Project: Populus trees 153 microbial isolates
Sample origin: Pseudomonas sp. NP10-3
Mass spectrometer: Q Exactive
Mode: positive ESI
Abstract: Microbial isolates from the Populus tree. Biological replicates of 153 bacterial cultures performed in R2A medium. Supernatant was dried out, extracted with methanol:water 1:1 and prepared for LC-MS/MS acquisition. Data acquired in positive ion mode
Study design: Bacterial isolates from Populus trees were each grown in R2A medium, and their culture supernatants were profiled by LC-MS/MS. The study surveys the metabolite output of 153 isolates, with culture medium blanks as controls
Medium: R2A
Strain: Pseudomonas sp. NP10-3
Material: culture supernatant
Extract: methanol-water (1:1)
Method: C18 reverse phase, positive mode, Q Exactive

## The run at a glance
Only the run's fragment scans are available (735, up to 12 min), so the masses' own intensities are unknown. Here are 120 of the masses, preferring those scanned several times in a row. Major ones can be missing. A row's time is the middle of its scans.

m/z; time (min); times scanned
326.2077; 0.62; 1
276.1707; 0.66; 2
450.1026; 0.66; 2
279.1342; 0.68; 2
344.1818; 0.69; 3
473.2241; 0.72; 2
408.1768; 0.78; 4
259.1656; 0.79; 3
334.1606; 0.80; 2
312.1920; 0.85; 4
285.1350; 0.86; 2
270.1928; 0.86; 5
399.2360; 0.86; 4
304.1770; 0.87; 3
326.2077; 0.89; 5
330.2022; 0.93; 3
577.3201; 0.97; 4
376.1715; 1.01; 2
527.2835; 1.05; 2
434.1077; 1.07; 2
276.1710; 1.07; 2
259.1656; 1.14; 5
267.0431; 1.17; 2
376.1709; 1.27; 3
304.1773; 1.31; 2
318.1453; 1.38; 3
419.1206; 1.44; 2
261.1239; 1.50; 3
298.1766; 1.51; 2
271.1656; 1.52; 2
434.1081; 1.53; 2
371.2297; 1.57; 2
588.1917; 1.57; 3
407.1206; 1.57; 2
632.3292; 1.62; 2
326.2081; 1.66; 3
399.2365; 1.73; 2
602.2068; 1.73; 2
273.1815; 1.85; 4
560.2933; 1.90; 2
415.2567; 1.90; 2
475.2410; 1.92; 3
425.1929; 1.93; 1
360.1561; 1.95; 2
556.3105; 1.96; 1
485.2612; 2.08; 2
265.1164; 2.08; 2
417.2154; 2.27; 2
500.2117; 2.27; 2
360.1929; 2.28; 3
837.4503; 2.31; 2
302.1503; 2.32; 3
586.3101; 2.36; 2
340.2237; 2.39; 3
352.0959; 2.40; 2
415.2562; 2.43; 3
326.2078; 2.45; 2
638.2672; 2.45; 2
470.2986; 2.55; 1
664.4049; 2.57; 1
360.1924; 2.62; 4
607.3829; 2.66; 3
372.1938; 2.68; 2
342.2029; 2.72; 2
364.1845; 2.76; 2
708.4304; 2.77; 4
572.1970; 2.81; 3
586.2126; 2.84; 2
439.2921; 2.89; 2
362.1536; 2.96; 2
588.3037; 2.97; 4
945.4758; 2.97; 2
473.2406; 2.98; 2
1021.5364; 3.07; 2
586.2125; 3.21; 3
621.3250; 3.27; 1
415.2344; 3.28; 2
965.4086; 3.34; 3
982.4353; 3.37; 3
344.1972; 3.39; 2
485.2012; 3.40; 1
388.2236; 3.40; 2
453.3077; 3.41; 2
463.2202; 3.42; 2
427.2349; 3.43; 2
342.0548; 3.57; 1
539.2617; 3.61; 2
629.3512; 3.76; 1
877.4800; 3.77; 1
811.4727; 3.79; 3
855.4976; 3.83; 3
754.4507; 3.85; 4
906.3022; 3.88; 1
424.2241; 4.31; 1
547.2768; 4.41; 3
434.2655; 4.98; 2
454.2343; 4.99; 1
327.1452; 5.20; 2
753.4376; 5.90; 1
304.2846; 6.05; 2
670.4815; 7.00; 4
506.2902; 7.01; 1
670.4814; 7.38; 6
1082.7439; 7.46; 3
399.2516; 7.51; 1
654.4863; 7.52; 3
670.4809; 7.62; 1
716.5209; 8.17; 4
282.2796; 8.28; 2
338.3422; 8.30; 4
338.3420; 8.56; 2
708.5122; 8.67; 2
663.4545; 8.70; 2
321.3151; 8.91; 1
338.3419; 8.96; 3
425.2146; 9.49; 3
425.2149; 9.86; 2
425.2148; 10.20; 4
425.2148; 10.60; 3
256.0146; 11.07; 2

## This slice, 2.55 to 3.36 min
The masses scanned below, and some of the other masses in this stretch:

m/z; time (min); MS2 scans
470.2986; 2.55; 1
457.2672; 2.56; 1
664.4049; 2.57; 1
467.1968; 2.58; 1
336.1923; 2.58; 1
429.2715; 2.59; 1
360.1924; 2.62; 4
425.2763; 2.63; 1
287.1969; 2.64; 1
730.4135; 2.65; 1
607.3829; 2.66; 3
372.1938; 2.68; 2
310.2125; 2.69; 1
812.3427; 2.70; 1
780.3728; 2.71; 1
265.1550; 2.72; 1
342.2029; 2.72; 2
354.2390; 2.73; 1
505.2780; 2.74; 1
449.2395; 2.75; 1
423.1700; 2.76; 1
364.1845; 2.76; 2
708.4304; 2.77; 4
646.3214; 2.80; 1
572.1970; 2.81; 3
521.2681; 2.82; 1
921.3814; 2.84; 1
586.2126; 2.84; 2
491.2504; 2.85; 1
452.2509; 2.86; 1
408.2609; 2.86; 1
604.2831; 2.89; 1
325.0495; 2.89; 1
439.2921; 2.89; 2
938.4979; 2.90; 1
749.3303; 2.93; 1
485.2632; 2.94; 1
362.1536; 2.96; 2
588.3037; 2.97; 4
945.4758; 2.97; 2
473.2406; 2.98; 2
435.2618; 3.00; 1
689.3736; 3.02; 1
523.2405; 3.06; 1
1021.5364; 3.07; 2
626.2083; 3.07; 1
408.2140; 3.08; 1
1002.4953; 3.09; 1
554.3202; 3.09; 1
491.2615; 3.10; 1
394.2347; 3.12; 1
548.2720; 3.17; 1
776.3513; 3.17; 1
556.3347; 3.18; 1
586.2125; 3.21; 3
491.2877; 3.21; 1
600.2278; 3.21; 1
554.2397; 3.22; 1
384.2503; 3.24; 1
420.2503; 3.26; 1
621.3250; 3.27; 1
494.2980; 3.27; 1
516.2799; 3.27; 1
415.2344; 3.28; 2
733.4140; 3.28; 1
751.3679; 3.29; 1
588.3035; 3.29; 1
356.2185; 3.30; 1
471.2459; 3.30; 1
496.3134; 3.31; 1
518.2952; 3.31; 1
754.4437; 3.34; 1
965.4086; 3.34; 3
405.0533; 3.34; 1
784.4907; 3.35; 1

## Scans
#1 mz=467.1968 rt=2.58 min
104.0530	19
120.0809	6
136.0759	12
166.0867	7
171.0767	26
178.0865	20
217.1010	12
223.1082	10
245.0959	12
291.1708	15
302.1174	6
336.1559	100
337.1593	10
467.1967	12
Ion C21H31N4O6S+, likely [M+H]+ of C21H30N4O6S; structure open. Confidence 0.99. Class: Carboxylic acids and derivatives.
Possible structures for C21H30N4O6S [M+H]+ (probability): CSCCC(N)C(=O)N1CC(O)CC1C(=O)NCC(=O)NC(Cc1ccccc1)C(=O)O (in silico), p=0.17; something else, p=0.83
Annotated peaks: m/z 467.1967 C21H31N4O6S+ (precursor); m/z 336.1559 C16H22N3O5+; m/z 291.1708 C16H23N2O3+; m/z 223.1082 C11H15N2O3+; m/z 178.0865 C10H12NO2+; m/z 171.0767 C7H11N2O3+; m/z 166.0867 C9H12NO2+; m/z 136.0759 C8H10NO+; m/z 120.0809 C8H10N+; m/z 104.0530 C4H10NS+

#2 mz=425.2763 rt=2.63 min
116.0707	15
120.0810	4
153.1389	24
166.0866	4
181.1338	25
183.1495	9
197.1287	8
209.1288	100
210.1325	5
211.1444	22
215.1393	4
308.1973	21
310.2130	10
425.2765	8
Ion C21H37N4O5+, likely [M+H]+ of C21H36N4O5; structure open. Confidence 0.95.
Annotated peaks: m/z 425.2765 C21H37N4O5+ (precursor); m/z 310.2130 C16H28N3O3+; m/z 308.1973 C16H26N3O3+; m/z 211.1444 C11H19N2O2+; m/z 209.1288 C11H17N2O2+; m/z 197.1287 C10H17N2O2+; m/z 183.1495 C10H19N2O+; m/z 181.1338 C10H17N2O+; m/z 153.1389 C9H17N2+; m/z 116.0707 C5H10NO2+

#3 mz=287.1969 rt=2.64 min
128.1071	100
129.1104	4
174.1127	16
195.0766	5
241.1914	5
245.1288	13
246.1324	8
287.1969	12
Ion C14H27N2O4+, likely [M+H]+ of C14H26N2O4; structure open. Confidence 0.98. Class: Carboxylic acids and derivatives.
Annotated peaks: m/z 287.1969 C14H27N2O4+ (precursor); m/z 241.1914 C13H25N2O2+ (CH2O2 lost); m/z 174.1127 C8H16NO3+; m/z 128.1071 C7H14NO+

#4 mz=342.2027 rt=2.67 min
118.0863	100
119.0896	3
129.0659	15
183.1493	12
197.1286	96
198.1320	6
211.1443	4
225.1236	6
Best ion formula, uncertain: C16H28N3O5+. Confidence 0.85.
Annotated peaks: m/z 225.1236 C11H17N2O3+; m/z 197.1286 C10H17N2O2+; m/z 183.1493 C10H19N2O+; m/z 129.0659 C5H9N2O2+; m/z 118.0863 C5H12NO2+

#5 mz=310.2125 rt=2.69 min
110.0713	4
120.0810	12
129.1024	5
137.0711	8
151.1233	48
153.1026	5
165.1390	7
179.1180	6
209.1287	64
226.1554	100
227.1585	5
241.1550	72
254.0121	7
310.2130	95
The ion is C16H28N3O3+. Confidence 0.94.
Annotated peaks: m/z 310.2130 C16H28N3O3+ (precursor); m/z 241.1550 C12H21N2O3+ (C4H7N lost); m/z 226.1554 C11H20N3O2+ (C5H8O lost); m/z 209.1287 C11H17N2O2+; m/z 179.1180 C10H15N2O+; m/z 165.1390 C10H17N2+; m/z 153.1026 C8H13N2O+; m/z 151.1233 C9H15N2+; m/z 137.0711 C7H9N2O+; m/z 129.1024 C6H13N2O+; m/z 120.0810 C8H10N+; m/z 110.0713 C5H8N3+

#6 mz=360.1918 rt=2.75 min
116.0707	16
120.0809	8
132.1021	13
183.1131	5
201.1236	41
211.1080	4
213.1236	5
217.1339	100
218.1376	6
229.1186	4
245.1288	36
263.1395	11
Ion C19H26N3O4+, likely [M+H]+ of C19H25N3O4; structure open. Confidence 0.96. Class: Polypeptides.
Possible structures for C19H25N3O4 [M+H]+ (probability): Pro-Phe-Pro, O=C(NC(Cc1ccccc1)C(=O)N1CCCC1C(=O)O)C1CCCN1, p=0.46; Phe-Pro-Pro, NC(Cc1ccccc1)C(=O)N1CCCC1C(=O)N1CCCC1C(=O)O, p=0.19; something else, p=0.35
Annotated peaks: m/z 263.1395 C14H19N2O3+ (C5H7NO lost); m/z 245.1288 C14H17N2O2+; m/z 229.1186 C10H17N2O4+; m/z 217.1339 C13H17N2O+; m/z 213.1236 C10H17N2O3+; m/z 211.1080 C10H15N2O3+; m/z 201.1236 C9H17N2O3+; m/z 183.1131 C9H15N2O2+; m/z 132.1021 C6H14NO2+; m/z 120.0809 C8H10N+; m/z 116.0707 C5H10NO2+

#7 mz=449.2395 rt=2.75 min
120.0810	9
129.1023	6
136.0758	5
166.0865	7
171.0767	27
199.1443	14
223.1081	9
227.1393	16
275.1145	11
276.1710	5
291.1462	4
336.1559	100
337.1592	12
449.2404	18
Ion C22H33N4O6+, likely [M+H]+ of C22H32N4O6; structure open. Confidence 0.98. Class: Carboxylic acids and derivatives.
Annotated peaks: m/z 449.2404 C22H33N4O6+ (precursor); m/z 336.1559 C16H22N3O5+; m/z 291.1462 C14H19N4O3+; m/z 276.1710 C15H22N3O2+; m/z 275.1145 C13H15N4O3+; m/z 227.1393 C11H19N2O3+; m/z 223.1081 C11H15N2O3+; m/z 199.1443 C10H19N2O2+; m/z 171.0767 C7H11N2O3+; m/z 166.0865 C9H12NO2+; m/z 136.0758 C8H10NO+; m/z 129.1023 C6H13N2O+; m/z 120.0810 C8H10N+

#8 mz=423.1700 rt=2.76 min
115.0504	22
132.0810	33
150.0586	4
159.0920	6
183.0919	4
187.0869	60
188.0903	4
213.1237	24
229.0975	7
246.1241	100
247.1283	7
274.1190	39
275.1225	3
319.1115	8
Ion C19H27N4O5S+, likely [M+H]+ of C19H26N4O5S; structure open. Confidence 1.00.
Possible structures for C19H26N4O5S [M+H]+ (probability): CSCCC(NC(=O)C(Cc1c[nH]c2ccccc12)NC(=O)C(N)CO)C(=O)O, p=0.42; something else, p=0.58
Annotated peaks: m/z 319.1115 C16H19N2O3S+; m/z 274.1190 C14H16N3O3+; m/z 246.1241 C13H16N3O2+; m/z 213.1237 C10H17N2O3+; m/z 187.0869 C11H11N2O+; m/z 159.0920 C10H11N2+; m/z 150.0586 C5H12NO2S+; m/z 132.0810 C9H10N+; m/z 115.0504 C4H7N2O2+

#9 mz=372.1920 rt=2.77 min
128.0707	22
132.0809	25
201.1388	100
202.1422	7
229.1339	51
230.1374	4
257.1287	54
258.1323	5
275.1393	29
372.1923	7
Ion C20H26N3O4+, likely [M+H]+ of C20H25N3O4; structure open. Confidence 0.98. Class: Carboxylic acids and derivatives.
Annotated peaks: m/z 372.1923 C20H26N3O4+ (precursor); m/z 275.1393 C15H19N2O3+ (C5H7NO lost); m/z 257.1287 C15H17N2O2+; m/z 229.1339 C14H17N2O+; m/z 201.1388 C13H17N2+; m/z 132.0809 C9H10N+; m/z 128.0707 C6H10NO2+

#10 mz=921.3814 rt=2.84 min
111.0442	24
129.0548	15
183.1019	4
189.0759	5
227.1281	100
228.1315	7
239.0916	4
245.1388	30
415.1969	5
Small ions: 129.0548 C6H9O3+, 111.0442 C6H7O2+.

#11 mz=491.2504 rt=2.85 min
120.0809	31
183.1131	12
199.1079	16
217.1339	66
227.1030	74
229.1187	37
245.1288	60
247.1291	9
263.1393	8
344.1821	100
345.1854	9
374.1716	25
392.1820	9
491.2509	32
Ion C24H35N4O7+, likely [M+H]+ of C24H34N4O7; structure open. Confidence 0.98. Class: Polypeptides.
Possible structures for C24H34N4O7 [M+H]+ (probability): CC(C)C(NC(=O)C(CCC(=O)O)NC(=O)C1CCCN1C(=O)C(N)Cc1ccccc1)C(=O)O (in silico), p=0.23; something else, p=0.77
Annotated peaks: m/z 491.2509 C24H35N4O7+ (precursor); m/z 392.1820 C19H26N3O6+ (C5H9NO lost); m/z 374.1716 C19H24N3O5+; m/z 344.1821 C15H26N3O6+; m/z 263.1393 C14H19N2O3+; m/z 247.1291 C10H19N2O5+; m/z 245.1288 C14H17N2O2+; m/z 229.1187 C10H17N2O4+; m/z 227.1030 C10H15N2O4+; m/z 217.1339 C13H17N2O+; m/z 199.1079 C9H15N2O3+; m/z 183.1131 C9H15N2O2+; m/z 120.0809 C8H10N+

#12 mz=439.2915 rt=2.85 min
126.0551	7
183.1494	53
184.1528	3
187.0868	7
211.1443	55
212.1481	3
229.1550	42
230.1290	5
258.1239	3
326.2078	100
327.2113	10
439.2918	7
Ion C22H39N4O5+, likely [M+H]+ of C22H38N4O5; structure open. Confidence 1.00. Class: Polypeptides.
Possible structures for C22H38N4O5 [M+H]+ (probability): CC(C)CC(N)C(=O)N1CCCC1C(=O)N1CCCC1C(=O)NC(CC(C)C)C(=O)O, p=0.09; CCC(C)C(N)C(=O)N1CCCC1C(=O)N1CCCC1C(=O)NC(CC(C)C)C(=O)O (in silico), p=0.07; CCC(C)C(NC(=O)C1CCCN1C(=O)C1CCCN1C(=O)C(N)CC(C)C)C(=O)O (in silico), p=0.04; CCC(C)C(N)C(=O)N1CCCC1C(=O)N1CCCC1C(=O)NC(C(=O)O)C(C)CC (in silico), p=0.04; something else, p=0.76
Annotated peaks: m/z 439.2918 C22H39N4O5+ (precursor); m/z 326.2078 C16H28N3O4+; m/z 230.1290 C13H16N3O+; m/z 229.1550 C11H21N2O3+; m/z 211.1443 C11H19N2O2+; m/z 187.0868 C11H11N2O+; m/z 183.1494 C10H19N2O+; m/z 126.0551 C6H8NO2+

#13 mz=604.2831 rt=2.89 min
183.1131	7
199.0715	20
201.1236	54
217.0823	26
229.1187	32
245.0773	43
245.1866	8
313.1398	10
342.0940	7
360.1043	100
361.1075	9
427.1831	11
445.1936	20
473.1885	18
Ion C25H42N5O12+, likely [M+H]+ of C25H41N5O12; structure open. Confidence 0.99. Class: Polypeptides.
Annotated peaks: m/z 473.1885 C19H29N4O10+; m/z 445.1936 C18H29N4O9+; m/z 360.1043 C13H18N3O9+; m/z 342.0940 C13H16N3O8+; m/z 313.1398 C14H21N2O6+; m/z 245.1866 C12H25N2O3+; m/z 245.0773 C9H13N2O6+; m/z 229.1187 C10H17N2O4+; m/z 217.0823 C8H13N2O5+; m/z 201.1236 C9H17N2O3+; m/z 199.0715 C8H11N2O4+; m/z 183.1131 C9H15N2O2+

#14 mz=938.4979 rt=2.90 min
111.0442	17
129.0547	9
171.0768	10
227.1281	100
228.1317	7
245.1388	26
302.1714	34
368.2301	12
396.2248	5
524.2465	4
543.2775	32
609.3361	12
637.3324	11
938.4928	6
Small ions: 171.0768 C7H11N2O3+, 129.0547 C6H9O3+, 111.0442 C6H7O2+.

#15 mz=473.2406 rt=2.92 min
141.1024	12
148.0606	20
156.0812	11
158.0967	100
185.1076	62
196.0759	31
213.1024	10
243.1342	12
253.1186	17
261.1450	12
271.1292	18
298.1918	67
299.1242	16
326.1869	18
Ion C24H33N4O6+, likely [M+H]+ of C24H32N4O6; structure open. Confidence 0.98.
Annotated peaks: m/z 326.1869 C19H24N3O2+; m/z 299.1242 C13H19N2O6+; m/z 298.1918 C18H24N3O+; m/z 271.1292 C12H19N2O5+; m/z 261.1450 C11H21N2O5+; m/z 253.1186 C12H17N2O4+; m/z 243.1342 C11H19N2O4+; m/z 213.1024 C13H13N2O+; m/z 196.0759 C13H10NO+; m/z 185.1076 C12H13N2+; m/z 158.0967 C11H12N+; m/z 156.0812 C11H10N+; m/z 148.0606 C5H10NO4+; m/z 141.1024 C7H13N2O+

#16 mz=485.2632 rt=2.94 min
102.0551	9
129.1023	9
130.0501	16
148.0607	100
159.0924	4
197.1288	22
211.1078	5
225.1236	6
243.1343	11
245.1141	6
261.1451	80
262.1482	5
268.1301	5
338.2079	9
Ion C22H37N4O8+, likely [M+H]+ of C22H36N4O8; structure open. Confidence 0.91.
Annotated peaks: m/z 338.2079 C17H28N3O4+; m/z 268.1301 C12H18N3O4+; m/z 261.1451 C11H21N2O5+; m/z 245.1141 C10H17N2O5+; m/z 243.1343 C11H19N2O4+; m/z 225.1236 C11H17N2O3+; m/z 211.1078 C10H15N2O3+; m/z 197.1288 C10H17N2O2+; m/z 159.0924 C10H11N2+; m/z 148.0607 C5H10NO4+; m/z 130.0501 C5H8NO3+; m/z 129.1023 C6H13N2O+; m/z 102.0551 C4H8NO2+

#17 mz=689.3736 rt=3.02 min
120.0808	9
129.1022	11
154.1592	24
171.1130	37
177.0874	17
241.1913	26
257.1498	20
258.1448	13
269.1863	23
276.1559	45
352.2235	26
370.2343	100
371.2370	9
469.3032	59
Small ions: 171.1130 C8H15N2O2+, 154.1592 C10H20N+, 129.1022 C6H13N2O+, 120.0808 C8H10N+.

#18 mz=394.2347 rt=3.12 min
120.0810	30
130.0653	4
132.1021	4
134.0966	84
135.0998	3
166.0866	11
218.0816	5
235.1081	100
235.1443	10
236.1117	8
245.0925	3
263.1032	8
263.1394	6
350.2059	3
Ion C20H32N3O5+, likely [M+H]+ of C20H31N3O5; structure open. Confidence 0.71.
Annotated peaks: m/z 263.1394 C14H19N2O3+; m/z 263.1032 C13H15N2O4+; m/z 235.1443 C13H19N2O2+; m/z 235.1081 C12H15N2O3+; m/z 218.0816 C12H12NO3+; m/z 166.0866 C9H12NO2+; m/z 134.0966 C9H12N+; m/z 120.0810 C8H10N+

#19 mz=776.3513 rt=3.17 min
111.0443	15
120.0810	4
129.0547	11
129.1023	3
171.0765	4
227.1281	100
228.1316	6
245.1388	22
Small ions: 129.0547 C6H9O3+, 111.0443 C6H7O2+.

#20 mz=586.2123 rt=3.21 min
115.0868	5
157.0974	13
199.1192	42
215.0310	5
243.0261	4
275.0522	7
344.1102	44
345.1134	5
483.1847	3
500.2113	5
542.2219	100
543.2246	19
Best ion formula, uncertain: C23H36N7O7S2+. Confidence 0.68.
Annotated peaks: m/z 542.2219 C22H36N7O5S2+ (CO2 lost); m/z 500.2113 C20H34N7O4S2+ (C3H2O3 lost); m/z 199.1192 C8H15N4O2+; m/z 157.0974 C7H13N2O2+; m/z 115.0868 C5H11N2O+

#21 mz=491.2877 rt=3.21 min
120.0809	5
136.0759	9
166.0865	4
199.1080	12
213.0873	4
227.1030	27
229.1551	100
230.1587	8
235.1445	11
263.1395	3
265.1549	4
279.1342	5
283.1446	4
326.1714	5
Ion C25H39N4O6+, likely [M+H]+ of C25H38N4O6; structure open. Confidence 0.72.
Annotated peaks: m/z 326.1714 C15H24N3O5+; m/z 279.1342 C14H19N2O4+; m/z 265.1549 C14H21N2O3+; m/z 235.1445 C13H19N2O2+; m/z 229.1551 C11H21N2O3+; m/z 227.1030 C10H15N2O4+; m/z 199.1080 C9H15N2O3+; m/z 166.0865 C9H12NO2+; m/z 136.0759 C8H10NO+; m/z 120.0809 C8H10N+

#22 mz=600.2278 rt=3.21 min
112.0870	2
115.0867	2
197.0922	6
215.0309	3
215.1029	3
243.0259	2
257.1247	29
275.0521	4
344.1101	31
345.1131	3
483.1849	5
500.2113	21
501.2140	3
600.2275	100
Small ions: 115.0867 C5H11N2O+, 112.0870 C5H10N3+. Candidate ion formulas, none certain: C32H34N5O5S+ 0.16.

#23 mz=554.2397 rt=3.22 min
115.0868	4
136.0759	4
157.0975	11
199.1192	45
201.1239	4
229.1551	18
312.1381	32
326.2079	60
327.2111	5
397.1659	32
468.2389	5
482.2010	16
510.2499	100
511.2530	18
Losses from the precursor: CO2 to 510.2499. Small ions: 157.0975 C7H13N2O2+.

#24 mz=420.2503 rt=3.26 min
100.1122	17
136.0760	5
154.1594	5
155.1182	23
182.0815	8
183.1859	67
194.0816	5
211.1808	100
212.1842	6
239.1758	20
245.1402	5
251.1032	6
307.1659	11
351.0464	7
Best ion formula, uncertain: C22H34N3O5+. Confidence 0.64.
Annotated peaks: m/z 307.1659 C16H23N2O4+; m/z 251.1032 C12H15N2O4+; m/z 239.1758 C13H23N2O2+; m/z 211.1808 C12H23N2O+; m/z 194.0816 C10H12NO3+; m/z 183.1859 C11H23N2+; m/z 182.0815 C9H12NO3+; m/z 155.1182 C8H15N2O+; m/z 154.1594 C10H20N+; m/z 136.0760 C8H10NO+; m/z 100.1122 C6H14N+

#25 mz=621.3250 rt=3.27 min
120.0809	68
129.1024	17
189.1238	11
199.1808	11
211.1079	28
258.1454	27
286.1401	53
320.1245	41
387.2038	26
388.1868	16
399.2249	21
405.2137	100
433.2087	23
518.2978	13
Ion C29H45N6O9+, likely [M+H]+ of C29H44N6O9; structure open. Confidence 0.89.
Annotated peaks: m/z 518.2978 C26H40N5O6+; m/z 433.2087 C21H29N4O6+; m/z 399.2249 C18H31N4O6+; m/z 388.1868 C20H26N3O5+; m/z 387.2038 C20H27N4O4+; m/z 320.1245 C15H18N3O5+; m/z 286.1401 C12H20N3O5+; m/z 258.1454 C11H20N3O4+; m/z 211.1079 C10H15N2O3+; m/z 199.1808 C11H23N2O+; m/z 189.1238 C8H17N2O3+; m/z 129.1024 C6H13N2O+; m/z 120.0809 C8H10N+

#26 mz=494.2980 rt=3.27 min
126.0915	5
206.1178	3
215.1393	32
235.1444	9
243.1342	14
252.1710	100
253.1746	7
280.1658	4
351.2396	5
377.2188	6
Tentatively syringolin A, CC(C)C1C=CC(=O)NCCC=CC(NC(=O)C(NC(=O)NC(C(=O)O)C(C)C)C(C)C)C(=O)N1 or a related isomer (C24H39N5O6, [M+H]+). Confidence 0.64. Class: Carboxylic acids and derivatives.
Annotated peaks: m/z 377.2188 C19H29N4O4+; m/z 351.2396 C18H31N4O3+; m/z 252.1710 C13H22N3O2+; m/z 243.1342 C11H19N2O4+; m/z 235.1444 C13H19N2O2+; m/z 215.1393 C10H19N2O3+; m/z 126.0915 C7H12NO+

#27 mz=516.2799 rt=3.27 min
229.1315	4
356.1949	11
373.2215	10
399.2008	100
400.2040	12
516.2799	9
Appears at about the same time as scan 26, and together they fit one molecule, C24H39N5O6, as [M+H]+ there and [M+Na]+ here. Tentatively syringolin A, CC(C)C1C=CC(=O)NCCC=CC(NC(=O)C(NC(=O)NC(C(=O)O)C(C)C)C(C)C)C(=O)N1 or a related isomer (C24H39N5O6, [M+Na]+). Confidence 0.50.
Annotated peaks: m/z 516.2799 C24H39N5NaO6+ (precursor); m/z 399.2008 C19H28N4NaO4+; m/z 373.2215 C18H30N4NaO3+; m/z 356.1949 C18H27N3NaO3+; m/z 229.1315 C12H18N2NaO+

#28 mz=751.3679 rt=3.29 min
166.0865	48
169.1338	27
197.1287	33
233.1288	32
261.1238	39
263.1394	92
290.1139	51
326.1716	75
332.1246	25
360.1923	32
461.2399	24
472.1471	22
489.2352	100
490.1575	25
[M+H]+ of C38H50N6O10; probably CC(C)C(NC(=O)C1CCCN1C(=O)C(N)Cc1ccc(O)cc1)C(=O)NC(CCC(=O)O)C(=O)N1CCCC1C(=O)NC(Cc1ccccc1)C(=O)O or a near isomer. Confidence 0.76. Class: Carboxylic acids and derivatives.
Annotated peaks: m/z 490.1575 C21H24N5O9+; m/z 489.2352 C24H33N4O7+; m/z 472.1471 C21H22N5O8+; m/z 360.1923 C19H26N3O4+; m/z 332.1246 C16H18N3O5+; m/z 326.1716 C15H24N3O5+; m/z 290.1139 C14H16N3O4+; m/z 263.1394 C14H19N2O3+; m/z 261.1238 C14H17N2O3+; m/z 233.1288 C13H17N2O2+; m/z 197.1287 C10H17N2O2+; m/z 169.1338 C9H17N2O+; m/z 166.0865 C9H12NO2+

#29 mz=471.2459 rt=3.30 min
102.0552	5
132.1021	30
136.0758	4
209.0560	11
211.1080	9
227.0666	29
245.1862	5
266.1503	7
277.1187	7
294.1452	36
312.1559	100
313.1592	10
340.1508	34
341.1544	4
Best ion formula, uncertain: C21H35N4O8+. Confidence 0.58.
Annotated peaks: m/z 340.1508 C15H22N3O6+; m/z 312.1559 C14H22N3O5+; m/z 294.1452 C14H20N3O4+; m/z 277.1187 C14H17N2O4+; m/z 266.1503 C13H20N3O3+; m/z 245.1862 C12H25N2O3+; m/z 227.0666 C9H11N2O5+; m/z 211.1080 C10H15N2O3+; m/z 209.0560 C9H9N2O4+; m/z 136.0758 C8H10NO+; m/z 132.1021 C6H14NO2+; m/z 102.0552 C4H8NO2+

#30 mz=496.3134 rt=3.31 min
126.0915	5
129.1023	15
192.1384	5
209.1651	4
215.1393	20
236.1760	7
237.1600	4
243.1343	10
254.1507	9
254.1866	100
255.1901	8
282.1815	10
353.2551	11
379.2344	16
Tentatively Syringolin B, CC(C)C1C=CC(=O)NCCCCC(NC(=O)C(NC(=O)NC(C(=O)O)C(C)C)C(C)C)C(=O)N1 or a related isomer (C24H41N5O6, [M+H]+). Confidence 0.50. Class: Carboxylic acids and derivatives.
Annotated peaks: m/z 379.2344 C19H31N4O4+; m/z 353.2551 C18H33N4O3+; m/z 282.1815 C14H24N3O3+; m/z 254.1866 C13H24N3O2+; m/z 254.1507 C12H20N3O3+; m/z 243.1343 C11H19N2O4+; m/z 237.1600 C13H21N2O2+; m/z 236.1760 C13H22N3O+; m/z 215.1393 C10H19N2O3+; m/z 209.1651 C12H21N2O+; m/z 192.1384 C12H18NO+; m/z 129.1023 C6H13N2O+; m/z 126.0915 C7H12NO+

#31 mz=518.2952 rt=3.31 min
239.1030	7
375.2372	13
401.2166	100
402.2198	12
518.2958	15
Elutes with scan 30, and the two masses fit one molecule, C24H41N5O6, as [M+H]+ there and [M+Na]+ here. Tentatively Syringolin B, CC(C)C1C=CC(=O)NCCCCC(NC(=O)C(NC(=O)NC(C(=O)O)C(C)C)C(C)C)C(=O)N1 or a related isomer (C24H41N5O6, [M+Na]+). Confidence 0.51. Class: Carboxylic acids and derivatives.
Annotated peaks: m/z 518.2958 C24H41N5NaO6+ (precursor); m/z 401.2166 C19H30N4NaO4+; m/z 375.2372 C18H32N4NaO3+; m/z 239.1030 C11H15N2O4+

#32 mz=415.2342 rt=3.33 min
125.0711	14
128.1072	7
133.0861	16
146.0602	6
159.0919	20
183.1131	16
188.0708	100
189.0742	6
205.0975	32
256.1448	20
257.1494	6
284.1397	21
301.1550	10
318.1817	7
Ion C22H31N4O4+, likely [M+H]+ of C22H30N4O4; structure open. This scan alone may not settle the call. Confidence 0.88.
Possible structures for C22H30N4O4 [M+H]+ (probability): CC(C)CC(N)C(=O)N1CCCC1C(=O)NC(Cc1c[nH]c2ccccc12)C(=O)O, p=0.09; CCC(C)C(N)C(=O)N1CCCC1C(=O)NC(Cc1c[nH]c2ccccc12)C(=O)O, p=0.05; something else, p=0.86
Annotated peaks: m/z 318.1817 C17H24N3O3+ (C5H7NO lost); m/z 301.1550 C17H21N2O3+; m/z 284.1397 C16H18N3O2+; m/z 256.1448 C15H18N3O+; m/z 205.0975 C11H13N2O2+; m/z 188.0708 C11H10NO2+; m/z 183.1131 C9H15N2O2+; m/z 159.0919 C10H11N2+; m/z 146.0602 C9H8NO+; m/z 128.1072 C7H14NO+; m/z 125.0711 C6H9N2O+

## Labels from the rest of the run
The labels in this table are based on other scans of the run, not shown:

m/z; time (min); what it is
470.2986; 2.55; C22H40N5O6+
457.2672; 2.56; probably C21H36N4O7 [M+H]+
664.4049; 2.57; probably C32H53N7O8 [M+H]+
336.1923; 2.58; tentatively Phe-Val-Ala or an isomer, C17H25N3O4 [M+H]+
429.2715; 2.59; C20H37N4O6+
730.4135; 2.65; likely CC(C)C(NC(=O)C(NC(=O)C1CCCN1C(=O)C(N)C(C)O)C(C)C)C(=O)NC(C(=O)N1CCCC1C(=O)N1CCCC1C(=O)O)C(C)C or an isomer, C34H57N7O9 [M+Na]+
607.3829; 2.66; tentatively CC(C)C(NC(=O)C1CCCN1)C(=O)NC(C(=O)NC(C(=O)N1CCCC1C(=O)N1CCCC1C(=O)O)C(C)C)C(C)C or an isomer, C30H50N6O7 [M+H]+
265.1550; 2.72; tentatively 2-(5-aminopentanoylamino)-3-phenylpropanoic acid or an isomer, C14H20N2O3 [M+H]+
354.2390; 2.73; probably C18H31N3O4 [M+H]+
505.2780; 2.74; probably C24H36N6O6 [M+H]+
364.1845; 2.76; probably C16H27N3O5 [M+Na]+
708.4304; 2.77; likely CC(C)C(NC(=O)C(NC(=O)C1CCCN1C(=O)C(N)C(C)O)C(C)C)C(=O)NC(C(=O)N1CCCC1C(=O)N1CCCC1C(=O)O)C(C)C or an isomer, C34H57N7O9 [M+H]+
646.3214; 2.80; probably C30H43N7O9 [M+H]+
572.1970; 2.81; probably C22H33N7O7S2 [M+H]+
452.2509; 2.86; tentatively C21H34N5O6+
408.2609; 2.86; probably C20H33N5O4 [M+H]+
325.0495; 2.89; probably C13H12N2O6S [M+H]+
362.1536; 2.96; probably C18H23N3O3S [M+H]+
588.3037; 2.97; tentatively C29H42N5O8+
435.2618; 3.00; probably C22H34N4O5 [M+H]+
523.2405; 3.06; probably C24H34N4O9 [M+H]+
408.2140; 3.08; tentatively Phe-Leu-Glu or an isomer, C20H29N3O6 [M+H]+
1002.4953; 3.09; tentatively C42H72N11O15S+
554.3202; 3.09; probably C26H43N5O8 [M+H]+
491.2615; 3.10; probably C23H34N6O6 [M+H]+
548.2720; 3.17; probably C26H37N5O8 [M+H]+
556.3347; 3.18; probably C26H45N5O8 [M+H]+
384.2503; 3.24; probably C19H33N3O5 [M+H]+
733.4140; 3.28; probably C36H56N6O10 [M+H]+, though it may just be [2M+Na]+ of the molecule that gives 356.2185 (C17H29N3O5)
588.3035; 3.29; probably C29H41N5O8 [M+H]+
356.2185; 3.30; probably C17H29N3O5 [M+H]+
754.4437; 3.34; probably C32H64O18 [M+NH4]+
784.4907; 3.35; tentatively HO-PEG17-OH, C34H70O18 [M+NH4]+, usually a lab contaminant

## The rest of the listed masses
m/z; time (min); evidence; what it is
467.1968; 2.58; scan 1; probably C21H30N4O6S [M+H]+
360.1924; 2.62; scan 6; probably C19H25N3O4 [M+H]+
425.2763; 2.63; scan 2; probably C21H36N4O5 [M+H]+
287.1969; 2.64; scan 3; probably C14H26N2O4 [M+H]+
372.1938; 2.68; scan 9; probably C20H25N3O4 [M+H]+
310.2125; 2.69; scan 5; C16H28N3O3+
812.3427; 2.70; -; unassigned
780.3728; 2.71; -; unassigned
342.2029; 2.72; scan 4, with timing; probably [M+H]+ of the molecule that gives 364.1845 (C16H27N3O5)
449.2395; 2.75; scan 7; probably C22H32N4O6 [M+H]+
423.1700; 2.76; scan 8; probably C19H26N4O5S [M+H]+
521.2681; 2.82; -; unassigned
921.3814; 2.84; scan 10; unassigned
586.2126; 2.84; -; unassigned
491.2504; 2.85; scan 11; probably C24H34N4O7 [M+H]+
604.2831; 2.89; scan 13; probably C25H41N5O12 [M+H]+
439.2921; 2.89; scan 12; probably C22H38N4O5 [M+H]+
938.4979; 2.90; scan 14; unassigned
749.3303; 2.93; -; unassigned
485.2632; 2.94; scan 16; probably C22H36N4O8 [M+H]+
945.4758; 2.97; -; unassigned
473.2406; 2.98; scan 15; probably C24H32N4O6 [M+H]+
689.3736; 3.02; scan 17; unassigned
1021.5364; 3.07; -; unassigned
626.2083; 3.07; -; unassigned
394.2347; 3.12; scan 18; probably C20H31N3O5 [M+H]+
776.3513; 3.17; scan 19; unassigned
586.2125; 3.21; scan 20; tentatively C23H36N7O7S2+
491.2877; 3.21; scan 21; probably C25H38N4O6 [M+H]+
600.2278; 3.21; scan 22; unassigned
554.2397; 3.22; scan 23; unassigned
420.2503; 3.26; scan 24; tentatively C22H34N3O5+
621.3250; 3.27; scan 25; probably C29H44N6O9 [M+H]+
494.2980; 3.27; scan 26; tentatively syringolin A or an isomer, C24H39N5O6 [M+H]+
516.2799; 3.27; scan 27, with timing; probably [M+Na]+ of the molecule that gives 494.2980 (tentatively syringolin A or an isomer)
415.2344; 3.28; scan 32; probably C22H30N4O4 [M+H]+
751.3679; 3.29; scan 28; likely CC(C)C(NC(=O)C1CCCN1C(=O)C(N)Cc1ccc(O)cc1)C(=O)NC(CCC(=O)O)C(=O)N1CCCC1C(=O)NC(Cc1ccccc1)C(=O)O or an isomer, C38H50N6O10 [M+H]+
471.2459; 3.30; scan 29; tentatively C21H35N4O8+
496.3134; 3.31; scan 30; tentatively Syringolin B or an isomer, C24H41N5O6 [M+H]+
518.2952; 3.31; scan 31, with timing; probably [M+Na]+ of the molecule that gives 496.3134 (tentatively Syringolin B or an isomer)
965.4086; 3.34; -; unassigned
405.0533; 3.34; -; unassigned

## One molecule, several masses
- At 2.76 min, 2 masses probably come from one molecule, C16H27N3O5: 364.1845 [M+Na]+ and 342.2029 [M+H]+.
- At 3.27 min, 2 masses probably come from one molecule, tentatively syringolin A or an isomer (C24H39N5O6): 494.2980 [M+H]+ and 516.2799 [M+Na]+.
- At 3.31 min, 2 masses probably come from one molecule, tentatively Syringolin B or an isomer (C24H41N5O6): 496.3134 [M+H]+ and 518.2952 [M+Na]+.